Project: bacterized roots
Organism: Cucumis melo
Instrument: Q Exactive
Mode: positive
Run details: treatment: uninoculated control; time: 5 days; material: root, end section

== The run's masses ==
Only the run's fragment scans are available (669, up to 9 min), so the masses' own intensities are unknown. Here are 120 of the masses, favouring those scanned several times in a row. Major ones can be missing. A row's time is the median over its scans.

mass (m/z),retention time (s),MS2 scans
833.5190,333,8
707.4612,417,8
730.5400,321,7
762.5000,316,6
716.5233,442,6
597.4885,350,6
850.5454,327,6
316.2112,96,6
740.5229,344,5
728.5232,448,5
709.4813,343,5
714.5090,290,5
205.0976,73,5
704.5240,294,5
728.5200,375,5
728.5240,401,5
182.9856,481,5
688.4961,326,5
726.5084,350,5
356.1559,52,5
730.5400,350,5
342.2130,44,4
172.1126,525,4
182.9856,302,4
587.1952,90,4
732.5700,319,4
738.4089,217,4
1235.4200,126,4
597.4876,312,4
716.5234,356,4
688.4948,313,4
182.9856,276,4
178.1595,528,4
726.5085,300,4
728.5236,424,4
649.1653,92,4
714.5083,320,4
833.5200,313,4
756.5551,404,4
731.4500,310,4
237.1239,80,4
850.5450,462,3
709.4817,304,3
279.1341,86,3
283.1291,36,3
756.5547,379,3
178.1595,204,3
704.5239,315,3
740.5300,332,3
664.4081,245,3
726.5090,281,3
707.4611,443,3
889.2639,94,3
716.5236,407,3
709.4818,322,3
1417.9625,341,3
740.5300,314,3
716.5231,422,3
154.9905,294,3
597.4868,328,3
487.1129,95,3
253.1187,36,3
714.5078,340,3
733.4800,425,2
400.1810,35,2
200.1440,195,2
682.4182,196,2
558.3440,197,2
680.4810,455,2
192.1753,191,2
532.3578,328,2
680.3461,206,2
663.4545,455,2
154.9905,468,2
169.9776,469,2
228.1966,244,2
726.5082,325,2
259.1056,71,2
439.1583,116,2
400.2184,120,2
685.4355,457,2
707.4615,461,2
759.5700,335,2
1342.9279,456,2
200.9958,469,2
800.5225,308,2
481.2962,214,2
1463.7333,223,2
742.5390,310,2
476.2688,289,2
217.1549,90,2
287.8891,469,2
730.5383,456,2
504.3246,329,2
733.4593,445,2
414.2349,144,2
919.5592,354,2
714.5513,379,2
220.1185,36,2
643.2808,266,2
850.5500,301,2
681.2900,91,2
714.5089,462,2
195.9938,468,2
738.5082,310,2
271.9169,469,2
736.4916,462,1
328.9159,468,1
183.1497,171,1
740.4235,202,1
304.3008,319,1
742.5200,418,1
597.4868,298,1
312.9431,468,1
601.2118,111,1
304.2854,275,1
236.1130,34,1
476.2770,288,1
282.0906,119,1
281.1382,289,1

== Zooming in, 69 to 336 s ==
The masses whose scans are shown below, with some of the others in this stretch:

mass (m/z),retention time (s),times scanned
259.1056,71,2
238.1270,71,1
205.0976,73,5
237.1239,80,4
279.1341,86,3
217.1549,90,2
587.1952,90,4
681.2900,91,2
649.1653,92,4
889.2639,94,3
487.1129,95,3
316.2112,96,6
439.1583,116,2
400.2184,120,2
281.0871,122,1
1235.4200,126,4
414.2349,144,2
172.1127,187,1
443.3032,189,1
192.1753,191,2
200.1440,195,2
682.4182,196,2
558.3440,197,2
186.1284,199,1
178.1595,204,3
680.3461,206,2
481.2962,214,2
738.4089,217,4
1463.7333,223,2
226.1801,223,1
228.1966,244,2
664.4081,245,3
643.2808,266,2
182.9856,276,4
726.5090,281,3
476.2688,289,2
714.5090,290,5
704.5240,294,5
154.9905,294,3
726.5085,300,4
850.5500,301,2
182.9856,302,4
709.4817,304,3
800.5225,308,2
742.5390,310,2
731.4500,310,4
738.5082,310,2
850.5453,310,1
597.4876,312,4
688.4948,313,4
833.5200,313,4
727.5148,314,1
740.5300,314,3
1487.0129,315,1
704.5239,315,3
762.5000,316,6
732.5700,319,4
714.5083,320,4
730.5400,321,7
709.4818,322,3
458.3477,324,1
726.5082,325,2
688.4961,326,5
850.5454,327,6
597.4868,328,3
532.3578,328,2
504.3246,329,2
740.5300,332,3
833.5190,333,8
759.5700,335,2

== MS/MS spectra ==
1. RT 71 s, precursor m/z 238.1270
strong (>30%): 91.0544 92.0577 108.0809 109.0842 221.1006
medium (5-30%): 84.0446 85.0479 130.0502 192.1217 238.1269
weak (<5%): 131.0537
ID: C12H17N2O3+; most likely C12H16N2O3 as [M+H]+. No structure assigned. The selected precursor is its M+1 isotope peak.

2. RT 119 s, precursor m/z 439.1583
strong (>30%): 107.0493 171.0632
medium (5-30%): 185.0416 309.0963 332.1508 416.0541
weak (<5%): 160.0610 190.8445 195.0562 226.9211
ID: Small ions: 107.0493 C7H7O+. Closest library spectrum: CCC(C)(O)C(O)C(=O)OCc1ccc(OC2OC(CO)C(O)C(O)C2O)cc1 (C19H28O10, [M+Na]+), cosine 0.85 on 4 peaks; too weak to name it.

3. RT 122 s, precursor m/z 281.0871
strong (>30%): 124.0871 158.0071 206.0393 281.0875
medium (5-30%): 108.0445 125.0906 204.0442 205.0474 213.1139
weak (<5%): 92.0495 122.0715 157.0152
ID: Small ions: 124.0871 C6H10N3+, 122.0715 C6H8N3+, 108.0445 C6H6NO+.

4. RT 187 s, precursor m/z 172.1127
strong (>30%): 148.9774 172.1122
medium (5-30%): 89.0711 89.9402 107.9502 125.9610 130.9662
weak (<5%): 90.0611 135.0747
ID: Reads as inorganic or metal-containing ion.

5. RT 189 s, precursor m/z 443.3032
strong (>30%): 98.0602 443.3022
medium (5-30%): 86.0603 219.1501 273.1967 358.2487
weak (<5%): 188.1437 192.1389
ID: Small ions: 98.0602 C5H8NO+, 86.0603 C4H8NO+. Formula candidates: C25H39N4O3+ 0.36.

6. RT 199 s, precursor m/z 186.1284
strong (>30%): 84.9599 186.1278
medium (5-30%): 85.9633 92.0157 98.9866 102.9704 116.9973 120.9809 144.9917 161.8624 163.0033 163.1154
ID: Tentative composition C13H16N+. Another ion of the same compound would help confirm this. Much of the strong signal is not assigned to this ion.

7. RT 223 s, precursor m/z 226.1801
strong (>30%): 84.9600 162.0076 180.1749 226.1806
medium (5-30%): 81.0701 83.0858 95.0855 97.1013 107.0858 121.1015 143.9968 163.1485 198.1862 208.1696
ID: Tentative composition C13H24NO2+.
Assigned peaks:
  81.0701: C6H9+
  83.0858: C6H11+
  95.0855: C7H11+
  97.1013: C7H13+
  107.0858: C8H11+
  121.1015: C9H13+
  163.1485: C12H19+ loss of CH5NO2
  180.1749: C12H22N+ loss of CH2O2
  198.1862: C12H24NO+ loss of CO
  208.1696: C13H22NO+ loss of H2O
  226.1806: C13H24NO2+ precursor

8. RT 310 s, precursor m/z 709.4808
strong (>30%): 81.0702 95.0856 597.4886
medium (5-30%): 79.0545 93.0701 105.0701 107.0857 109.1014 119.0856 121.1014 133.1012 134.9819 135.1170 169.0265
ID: The ion is C38H71NaO8P+. Class: Glycerophospholipids. Another ion of the same compound would help confirm this.
Assigned peaks:
  79.0545: C6H7+
  81.0702: C6H9+
  93.0701: C7H9+
  95.0856: C7H11+
  105.0701: C8H9+
  107.0857: C8H11+
  109.1014: C8H13+
  119.0856: C9H11+
  121.1014: C9H13+
  133.1012: C10H13+
  134.9819: CH5NaO4P+
  135.1170: C10H15+

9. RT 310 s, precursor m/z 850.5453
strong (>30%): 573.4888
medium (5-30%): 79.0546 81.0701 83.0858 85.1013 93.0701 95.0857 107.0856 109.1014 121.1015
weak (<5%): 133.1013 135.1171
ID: Level 3: PI 34:3 | C43H77O13P | [M+NH4]+.
Assigned peaks:
  79.0546: C6H7+
  81.0701: C6H9+
  83.0858: C6H11+
  85.1013: C6H13+
  93.0701: C7H9+
  95.0857: C7H11+
  107.0856: C8H11+
  109.1014: C8H13+
  121.1015: C9H13+
  133.1013: C10H13+
  135.1171: C10H15+
  573.4888: C37H65O4+

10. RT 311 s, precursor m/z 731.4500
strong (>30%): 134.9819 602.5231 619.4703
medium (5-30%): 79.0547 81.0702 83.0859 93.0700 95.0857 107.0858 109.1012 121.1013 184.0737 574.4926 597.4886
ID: Small ions: 121.1013 C9H13+, 109.1012 C8H13+, 107.0858 C8H11+, 95.0857 C7H11+, 93.0700 C7H9+, 83.0859 C6H11+, 81.0702 C6H9+, 79.0547 C6H7+.

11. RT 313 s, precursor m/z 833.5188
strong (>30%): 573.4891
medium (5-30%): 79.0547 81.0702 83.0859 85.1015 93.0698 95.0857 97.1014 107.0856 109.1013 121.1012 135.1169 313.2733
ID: Comes out with scan 9, and together they fit one molecule, C43H77O13P, as [M+NH4]+ there and [M+H]+ here. That would make the ion C43H78O13P+.
Assigned peaks:
  79.0547: C6H7+
  81.0702: C6H9+
  83.0859: C6H11+
  85.1015: C6H13+
  93.0698: C7H9+
  95.0857: C7H11+
  97.1014: C7H13+
  107.0856: C8H11+
  109.1013: C8H13+
  121.1012: C9H13+
  135.1169: C10H15+
  313.2733: C19H37O3+
  573.4891: C37H65O4+

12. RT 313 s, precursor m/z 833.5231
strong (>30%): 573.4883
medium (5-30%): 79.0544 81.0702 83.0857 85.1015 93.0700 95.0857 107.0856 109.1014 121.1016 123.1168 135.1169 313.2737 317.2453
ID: Appears at about the same time as scan 9, and the two masses fit one molecule, C43H77O13P, as [M+NH4]+ there and [M+H]+ here. That would make the ion C43H78O13P+.
Assigned peaks:
  79.0544: C6H7+
  81.0702: C6H9+
  83.0857: C6H11+
  85.1015: C6H13+
  93.0700: C7H9+
  95.0857: C7H11+
  107.0856: C8H11+
  109.1014: C8H13+
  121.1016: C9H13+
  123.1168: C9H15+
  135.1169: C10H15+
  313.2737: C19H37O3+
  573.4883: C37H65O4+

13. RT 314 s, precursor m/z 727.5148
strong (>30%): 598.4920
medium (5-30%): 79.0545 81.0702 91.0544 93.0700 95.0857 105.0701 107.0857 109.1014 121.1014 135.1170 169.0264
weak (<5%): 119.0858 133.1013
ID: Small ions: 135.1170 C10H15+, 121.1014 C9H13+, 109.1014 C8H13+, 107.0857 C8H11+, 105.0701 C8H9+, 95.0857 C7H11+, 93.0700 C7H9+, 91.0544 C7H7+, 81.0702 C6H9+, 79.0545 C6H7+.

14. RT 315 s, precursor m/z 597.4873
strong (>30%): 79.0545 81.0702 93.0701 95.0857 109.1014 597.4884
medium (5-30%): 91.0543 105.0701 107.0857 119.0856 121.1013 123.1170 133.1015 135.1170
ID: The ion is C39H65O4+. Class: Glycerolipids.
Assigned peaks:
  79.0545: C6H7+
  81.0702: C6H9+
  91.0543: C7H7+
  93.0701: C7H9+
  95.0857: C7H11+
  105.0701: C8H9+
  107.0857: C8H11+
  109.1014: C8H13+
  119.0856: C9H11+
  121.1013: C9H13+
  123.1170: C9H15+
  133.1015: C10H13+
  135.1170: C10H15+
  597.4884: C39H65O4+ precursor

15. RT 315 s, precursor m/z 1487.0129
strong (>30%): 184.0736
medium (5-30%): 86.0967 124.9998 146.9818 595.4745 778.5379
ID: Tentatively CCC=CCC=CCC=CCC=CCCCCC(=O)OC(COC(=O)CCCCCCCC=CCC=CCCCCCC)COP(=O)(O)OCC or a related isomer (C42H71O8P, [2M+NH4]+). Another ion of the same compound would help confirm this.
Assigned peaks:
  86.0967: C5H12N+
  124.9998: C2H6O4P+
  184.0736: C5H15NO4P+

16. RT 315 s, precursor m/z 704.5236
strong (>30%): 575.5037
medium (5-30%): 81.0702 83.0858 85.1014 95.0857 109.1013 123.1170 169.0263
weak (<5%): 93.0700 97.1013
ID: The ion is C38H75NO8P+.
Assigned peaks:
  81.0702: C6H9+
  83.0858: C6H11+
  85.1014: C6H13+
  93.0700: C7H9+
  95.0857: C7H11+
  97.1013: C7H13+
  109.1013: C8H13+
  123.1170: C9H15+
  169.0263: C4H10O5P+
  575.5037: C37H67O4+

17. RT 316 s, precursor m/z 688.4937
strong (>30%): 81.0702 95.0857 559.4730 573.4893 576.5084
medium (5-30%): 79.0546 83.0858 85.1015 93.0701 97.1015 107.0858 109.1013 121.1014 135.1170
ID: The ion is C37H71NO8P+.
Assigned peaks:
  79.0546: C6H7+
  81.0702: C6H9+
  83.0858: C6H11+
  85.1015: C6H13+
  93.0701: C7H9+
  95.0857: C7H11+
  97.1015: C7H13+
  107.0858: C8H11+
  109.1013: C8H13+
  121.1014: C9H13+
  135.1170: C10H15+
  559.4730: C36H63O4+

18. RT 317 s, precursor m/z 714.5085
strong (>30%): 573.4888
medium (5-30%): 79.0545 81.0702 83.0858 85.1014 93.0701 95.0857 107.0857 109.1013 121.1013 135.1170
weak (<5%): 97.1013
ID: Lipid: PE 34:3 (C39H72NO8P, [M+H]+). Sum composition; the individual chains are not resolved.
Assigned peaks:
  79.0545: C6H7+
  81.0702: C6H9+
  83.0858: C6H11+
  85.1014: C6H13+
  93.0701: C7H9+
  95.0857: C7H11+
  97.1013: C7H13+
  107.0857: C8H11+
  109.1013: C8H13+
  121.1013: C9H13+
  135.1170: C10H15+
  573.4888: C37H65O4+

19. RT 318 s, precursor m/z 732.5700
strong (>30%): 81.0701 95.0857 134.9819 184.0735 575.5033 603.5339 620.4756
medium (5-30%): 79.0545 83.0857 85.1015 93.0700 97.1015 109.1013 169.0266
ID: Small ions: 109.1013 C8H13+, 97.1015 C7H13+, 95.0857 C7H11+, 93.0700 C7H9+, 85.1015 C6H13+, 83.0857 C6H11+, 81.0701 C6H9+, 79.0545 C6H7+. Formula candidates: C37H79N3NaO9+ 0.23.

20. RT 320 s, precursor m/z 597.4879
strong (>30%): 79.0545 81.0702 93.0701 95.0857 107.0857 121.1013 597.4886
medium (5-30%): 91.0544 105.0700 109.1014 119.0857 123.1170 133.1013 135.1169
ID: The ion is C39H65O4+. Class: Glycerolipids.
Assigned peaks:
  79.0545: C6H7+
  81.0702: C6H9+
  91.0544: C7H7+
  93.0701: C7H9+
  95.0857: C7H11+
  105.0700: C8H9+
  107.0857: C8H11+
  109.1014: C8H13+
  119.0857: C9H11+
  121.1013: C9H13+
  123.1170: C9H15+
  133.1013: C10H13+
  135.1169: C10H15+
  597.4886: C39H65O4+ precursor

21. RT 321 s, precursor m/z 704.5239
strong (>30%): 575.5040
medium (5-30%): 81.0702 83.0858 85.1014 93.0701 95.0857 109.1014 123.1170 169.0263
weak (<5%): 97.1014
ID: The ion is C38H75NO8P+.
Assigned peaks:
  81.0702: C6H9+
  83.0858: C6H11+
  85.1014: C6H13+
  93.0701: C7H9+
  95.0857: C7H11+
  97.1014: C7H13+
  109.1014: C8H13+
  123.1170: C9H15+
  169.0263: C4H10O5P+
  575.5040: C37H67O4+

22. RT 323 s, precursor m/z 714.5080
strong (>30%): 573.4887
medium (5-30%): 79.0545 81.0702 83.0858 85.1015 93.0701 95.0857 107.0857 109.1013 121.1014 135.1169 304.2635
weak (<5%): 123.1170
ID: PE 34:3, C39H72NO8P, [M+H]+; phosphatidylethanolamine by its class-specific fragments.
Assigned peaks:
  79.0545: C6H7+
  81.0702: C6H9+
  83.0858: C6H11+
  85.1015: C6H13+
  93.0701: C7H9+
  95.0857: C7H11+
  107.0857: C8H11+
  109.1013: C8H13+
  121.1014: C9H13+
  123.1170: C9H15+
  135.1169: C10H15+
  304.2635: C20H34NO+
  573.4887: C37H65O4+

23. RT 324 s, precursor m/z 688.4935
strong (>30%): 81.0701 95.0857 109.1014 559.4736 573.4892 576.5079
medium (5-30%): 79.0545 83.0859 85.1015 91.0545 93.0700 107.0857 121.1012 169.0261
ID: The ion is C37H71NO8P+.
Assigned peaks:
  79.0545: C6H7+
  81.0701: C6H9+
  83.0859: C6H11+
  85.1015: C6H13+
  91.0545: C7H7+
  93.0700: C7H9+
  95.0857: C7H11+
  107.0857: C8H11+
  109.1014: C8H13+
  121.1012: C9H13+
  169.0261: C4H10O5P+
  559.4736: C36H63O4+

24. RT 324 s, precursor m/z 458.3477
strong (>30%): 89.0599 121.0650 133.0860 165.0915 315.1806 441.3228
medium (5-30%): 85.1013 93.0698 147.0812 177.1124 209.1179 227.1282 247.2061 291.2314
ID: C25H48NO6+; most likely C25H44O6 as [M+NH4]+. No structure assigned.
Assigned peaks:
  85.1013: C6H13+
  93.0698: C7H9+
  121.0650: C8H9O+
  147.0812: C10H11O+
  165.0915: C10H13O2+
  209.1179: C12H17O3+
  227.1282: C12H19O4+
  247.2061: C17H27O+
  315.1806: C16H27O6+
  441.3228: C25H45O6+ loss of NH3
Chance of each structure for C25H44O6 [M+NH4]+:
  CCCCCCC(C)(C)c1ccc(OCCOCCOCCOCCOCCO)cc1, p=28%
  CCCCCCCCCc1ccc(OCCOCCOCCOCCOCCO)cc1, p=14%
  none of these, p=58%

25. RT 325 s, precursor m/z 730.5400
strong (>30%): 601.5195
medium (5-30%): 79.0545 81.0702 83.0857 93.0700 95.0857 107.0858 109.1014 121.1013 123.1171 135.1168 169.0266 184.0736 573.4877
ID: The ion is C40H77NO8P+.
Assigned peaks:
  79.0545: C6H7+
  81.0702: C6H9+
  83.0857: C6H11+
  93.0700: C7H9+
  95.0857: C7H11+
  107.0858: C8H11+
  109.1014: C8H13+
  121.1013: C9H13+
  123.1171: C9H15+
  135.1168: C10H15+
  169.0266: C4H10O5P+
  184.0736: C5H15NO4P+
  573.4877: C37H65O4+
  601.5195: C39H69O4+

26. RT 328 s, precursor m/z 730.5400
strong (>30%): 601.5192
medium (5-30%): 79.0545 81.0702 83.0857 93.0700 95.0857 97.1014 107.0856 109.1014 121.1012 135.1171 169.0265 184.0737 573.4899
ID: The ion is C40H77NO8P+.
Assigned peaks:
  79.0545: C6H7+
  81.0702: C6H9+
  83.0857: C6H11+
  93.0700: C7H9+
  95.0857: C7H11+
  97.1014: C7H13+
  107.0856: C8H11+
  109.1014: C8H13+
  121.1012: C9H13+
  135.1171: C10H15+
  169.0265: C4H10O5P+
  184.0737: C5H15NO4P+
  573.4899: C37H65O4+
  601.5192: C39H69O4+

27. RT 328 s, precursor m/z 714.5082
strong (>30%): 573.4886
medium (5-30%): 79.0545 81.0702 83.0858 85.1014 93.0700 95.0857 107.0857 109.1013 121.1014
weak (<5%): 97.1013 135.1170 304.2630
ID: Lipid: PE 34:3 (C39H72NO8P, [M+H]+). Sum composition; the individual chains are not resolved.
Assigned peaks:
  79.0545: C6H7+
  81.0702: C6H9+
  83.0858: C6H11+
  85.1014: C6H13+
  93.0700: C7H9+
  95.0857: C7H11+
  97.1013: C7H13+
  107.0857: C8H11+
  109.1013: C8H13+
  121.1014: C9H13+
  135.1170: C10H15+
  304.2630: C20H34NO+
  573.4886: C37H65O4+

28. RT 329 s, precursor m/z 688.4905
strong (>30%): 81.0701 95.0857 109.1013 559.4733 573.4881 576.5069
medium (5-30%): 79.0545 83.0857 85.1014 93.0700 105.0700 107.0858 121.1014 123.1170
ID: The ion is C37H71NO8P+.
Assigned peaks:
  79.0545: C6H7+
  81.0701: C6H9+
  83.0857: C6H11+
  85.1014: C6H13+
  93.0700: C7H9+
  95.0857: C7H11+
  105.0700: C8H9+
  107.0858: C8H11+
  109.1013: C8H13+
  121.1014: C9H13+
  123.1170: C9H15+
  559.4733: C36H63O4+

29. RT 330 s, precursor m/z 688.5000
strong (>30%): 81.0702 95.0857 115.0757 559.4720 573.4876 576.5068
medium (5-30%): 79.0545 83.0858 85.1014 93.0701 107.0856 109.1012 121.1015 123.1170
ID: Small ions: 123.1170 C9H15+, 121.1015 C9H13+, 115.0757 C6H11O2+, 109.1012 C8H13+, 107.0856 C8H11+, 95.0857 C7H11+, 93.0701 C7H9+, 85.1014 C6H13+, 83.0858 C6H11+, 81.0702 C6H9+, 79.0545 C6H7+.

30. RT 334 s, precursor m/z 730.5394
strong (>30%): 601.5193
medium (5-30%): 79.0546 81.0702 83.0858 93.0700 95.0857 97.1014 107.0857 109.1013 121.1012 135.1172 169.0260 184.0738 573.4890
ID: Tentative composition C40H77NO8P+.
Assigned peaks:
  79.0546: C6H7+
  81.0702: C6H9+
  83.0858: C6H11+
  93.0700: C7H9+
  95.0857: C7H11+
  97.1014: C7H13+
  107.0857: C8H11+
  109.1013: C8H13+
  121.1012: C9H13+
  135.1172: C10H15+
  169.0260: C4H10O5P+
  184.0738: C5H15NO4P+
  573.4890: C37H65O4+
  601.5193: C39H69O4+

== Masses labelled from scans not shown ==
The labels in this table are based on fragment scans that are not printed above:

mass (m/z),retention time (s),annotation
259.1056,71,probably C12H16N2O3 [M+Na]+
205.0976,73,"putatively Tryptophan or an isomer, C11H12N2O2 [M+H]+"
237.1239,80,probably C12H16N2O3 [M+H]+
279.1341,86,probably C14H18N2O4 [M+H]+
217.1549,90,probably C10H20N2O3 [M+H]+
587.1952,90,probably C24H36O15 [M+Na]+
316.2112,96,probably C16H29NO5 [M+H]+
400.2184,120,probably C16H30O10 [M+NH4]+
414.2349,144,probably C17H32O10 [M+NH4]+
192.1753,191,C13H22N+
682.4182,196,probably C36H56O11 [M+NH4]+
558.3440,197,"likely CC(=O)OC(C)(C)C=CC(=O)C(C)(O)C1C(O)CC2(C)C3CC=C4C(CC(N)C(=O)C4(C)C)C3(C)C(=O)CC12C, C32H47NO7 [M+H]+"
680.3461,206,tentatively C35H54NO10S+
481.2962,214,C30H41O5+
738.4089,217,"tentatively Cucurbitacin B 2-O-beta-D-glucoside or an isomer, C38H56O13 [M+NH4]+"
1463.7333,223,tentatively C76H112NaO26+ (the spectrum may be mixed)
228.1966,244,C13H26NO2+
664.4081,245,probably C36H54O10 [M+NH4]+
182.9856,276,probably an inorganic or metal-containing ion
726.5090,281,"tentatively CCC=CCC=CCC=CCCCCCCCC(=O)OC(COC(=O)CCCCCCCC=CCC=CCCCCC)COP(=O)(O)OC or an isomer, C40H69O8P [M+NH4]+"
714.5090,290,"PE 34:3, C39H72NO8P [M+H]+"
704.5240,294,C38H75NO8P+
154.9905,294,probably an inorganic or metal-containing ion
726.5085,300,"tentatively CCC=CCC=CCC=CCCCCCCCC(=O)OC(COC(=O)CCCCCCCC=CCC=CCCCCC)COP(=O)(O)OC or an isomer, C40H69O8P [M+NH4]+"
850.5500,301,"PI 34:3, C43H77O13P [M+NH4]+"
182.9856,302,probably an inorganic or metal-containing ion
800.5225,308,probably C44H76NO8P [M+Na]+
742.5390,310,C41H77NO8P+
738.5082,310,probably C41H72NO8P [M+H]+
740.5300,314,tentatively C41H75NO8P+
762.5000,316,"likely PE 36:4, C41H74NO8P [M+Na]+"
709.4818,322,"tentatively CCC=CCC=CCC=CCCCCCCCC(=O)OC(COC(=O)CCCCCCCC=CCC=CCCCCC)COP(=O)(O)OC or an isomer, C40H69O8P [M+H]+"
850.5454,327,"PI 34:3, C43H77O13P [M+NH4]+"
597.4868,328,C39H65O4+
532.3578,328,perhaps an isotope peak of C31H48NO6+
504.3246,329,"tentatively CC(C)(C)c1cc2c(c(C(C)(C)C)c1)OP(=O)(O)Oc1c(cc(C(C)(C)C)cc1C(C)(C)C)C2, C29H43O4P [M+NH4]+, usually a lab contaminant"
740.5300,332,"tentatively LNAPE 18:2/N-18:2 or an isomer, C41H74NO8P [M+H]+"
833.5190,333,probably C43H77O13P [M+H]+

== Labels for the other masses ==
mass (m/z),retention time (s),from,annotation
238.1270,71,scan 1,perhaps an isotope peak of C12H17N2O3+
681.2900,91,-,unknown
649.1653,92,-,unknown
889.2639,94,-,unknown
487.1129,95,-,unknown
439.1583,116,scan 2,unknown
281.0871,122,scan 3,unknown
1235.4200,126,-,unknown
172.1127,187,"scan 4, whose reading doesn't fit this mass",unknown
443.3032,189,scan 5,unknown
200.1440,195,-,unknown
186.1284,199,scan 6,tentatively C13H16N+ (the spectrum may be mixed)
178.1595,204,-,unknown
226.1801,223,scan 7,tentatively C13H24NO2+
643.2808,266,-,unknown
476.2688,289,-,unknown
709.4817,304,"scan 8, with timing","probably C38H71NaO8P+, though it may just be [M+H]+ of the molecule that gives 726.5085 (C40H69O8P)"
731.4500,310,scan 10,unknown
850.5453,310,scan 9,"PI 34:3, C43H77O13P [M+NH4]+"
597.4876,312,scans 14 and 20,C39H65O4+
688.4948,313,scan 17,C37H71NO8P+
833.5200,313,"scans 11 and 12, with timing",probably [M+H]+ of the molecule that gives 850.5453 (PI 34:3)
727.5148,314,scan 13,unknown
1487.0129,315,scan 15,"tentatively CCC=CCC=CCC=CCC=CCCCCC(=O)OC(COC(=O)CCCCCCCC=CCC=CCCCCCC)COP(=O)(O)OCC or an isomer, C42H71O8P [2M+NH4]+"
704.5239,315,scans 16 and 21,C38H75NO8P+
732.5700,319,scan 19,unknown
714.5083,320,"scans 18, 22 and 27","PE 34:3, C39H72NO8P [M+H]+"
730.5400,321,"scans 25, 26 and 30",C40H77NO8P+
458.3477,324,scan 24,probably C25H44O6 [M+NH4]+
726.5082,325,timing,probably [M+NH4]+ of the molecule that gives 709.4818 (C40H69O8P)
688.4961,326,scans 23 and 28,C37H71NO8P+
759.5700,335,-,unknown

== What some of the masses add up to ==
- At 310 s, 2 masses probably come from one molecule, PI 34:3 (C43H77O13P): 850.5453 [M+NH4]+ and 833.5200 [M+H]+.
- At 322 s, 2 masses probably come from one molecule, tentatively CCC=CCC=CCC=CCCCCCCCC(=O)OC(COC(=O)CCCCCCCC=CCC=CCCCCC)COP(=O)(O)OC or an isomer (C40H69O8P): 709.4818 [M+H]+ and 726.5082 [M+NH4]+.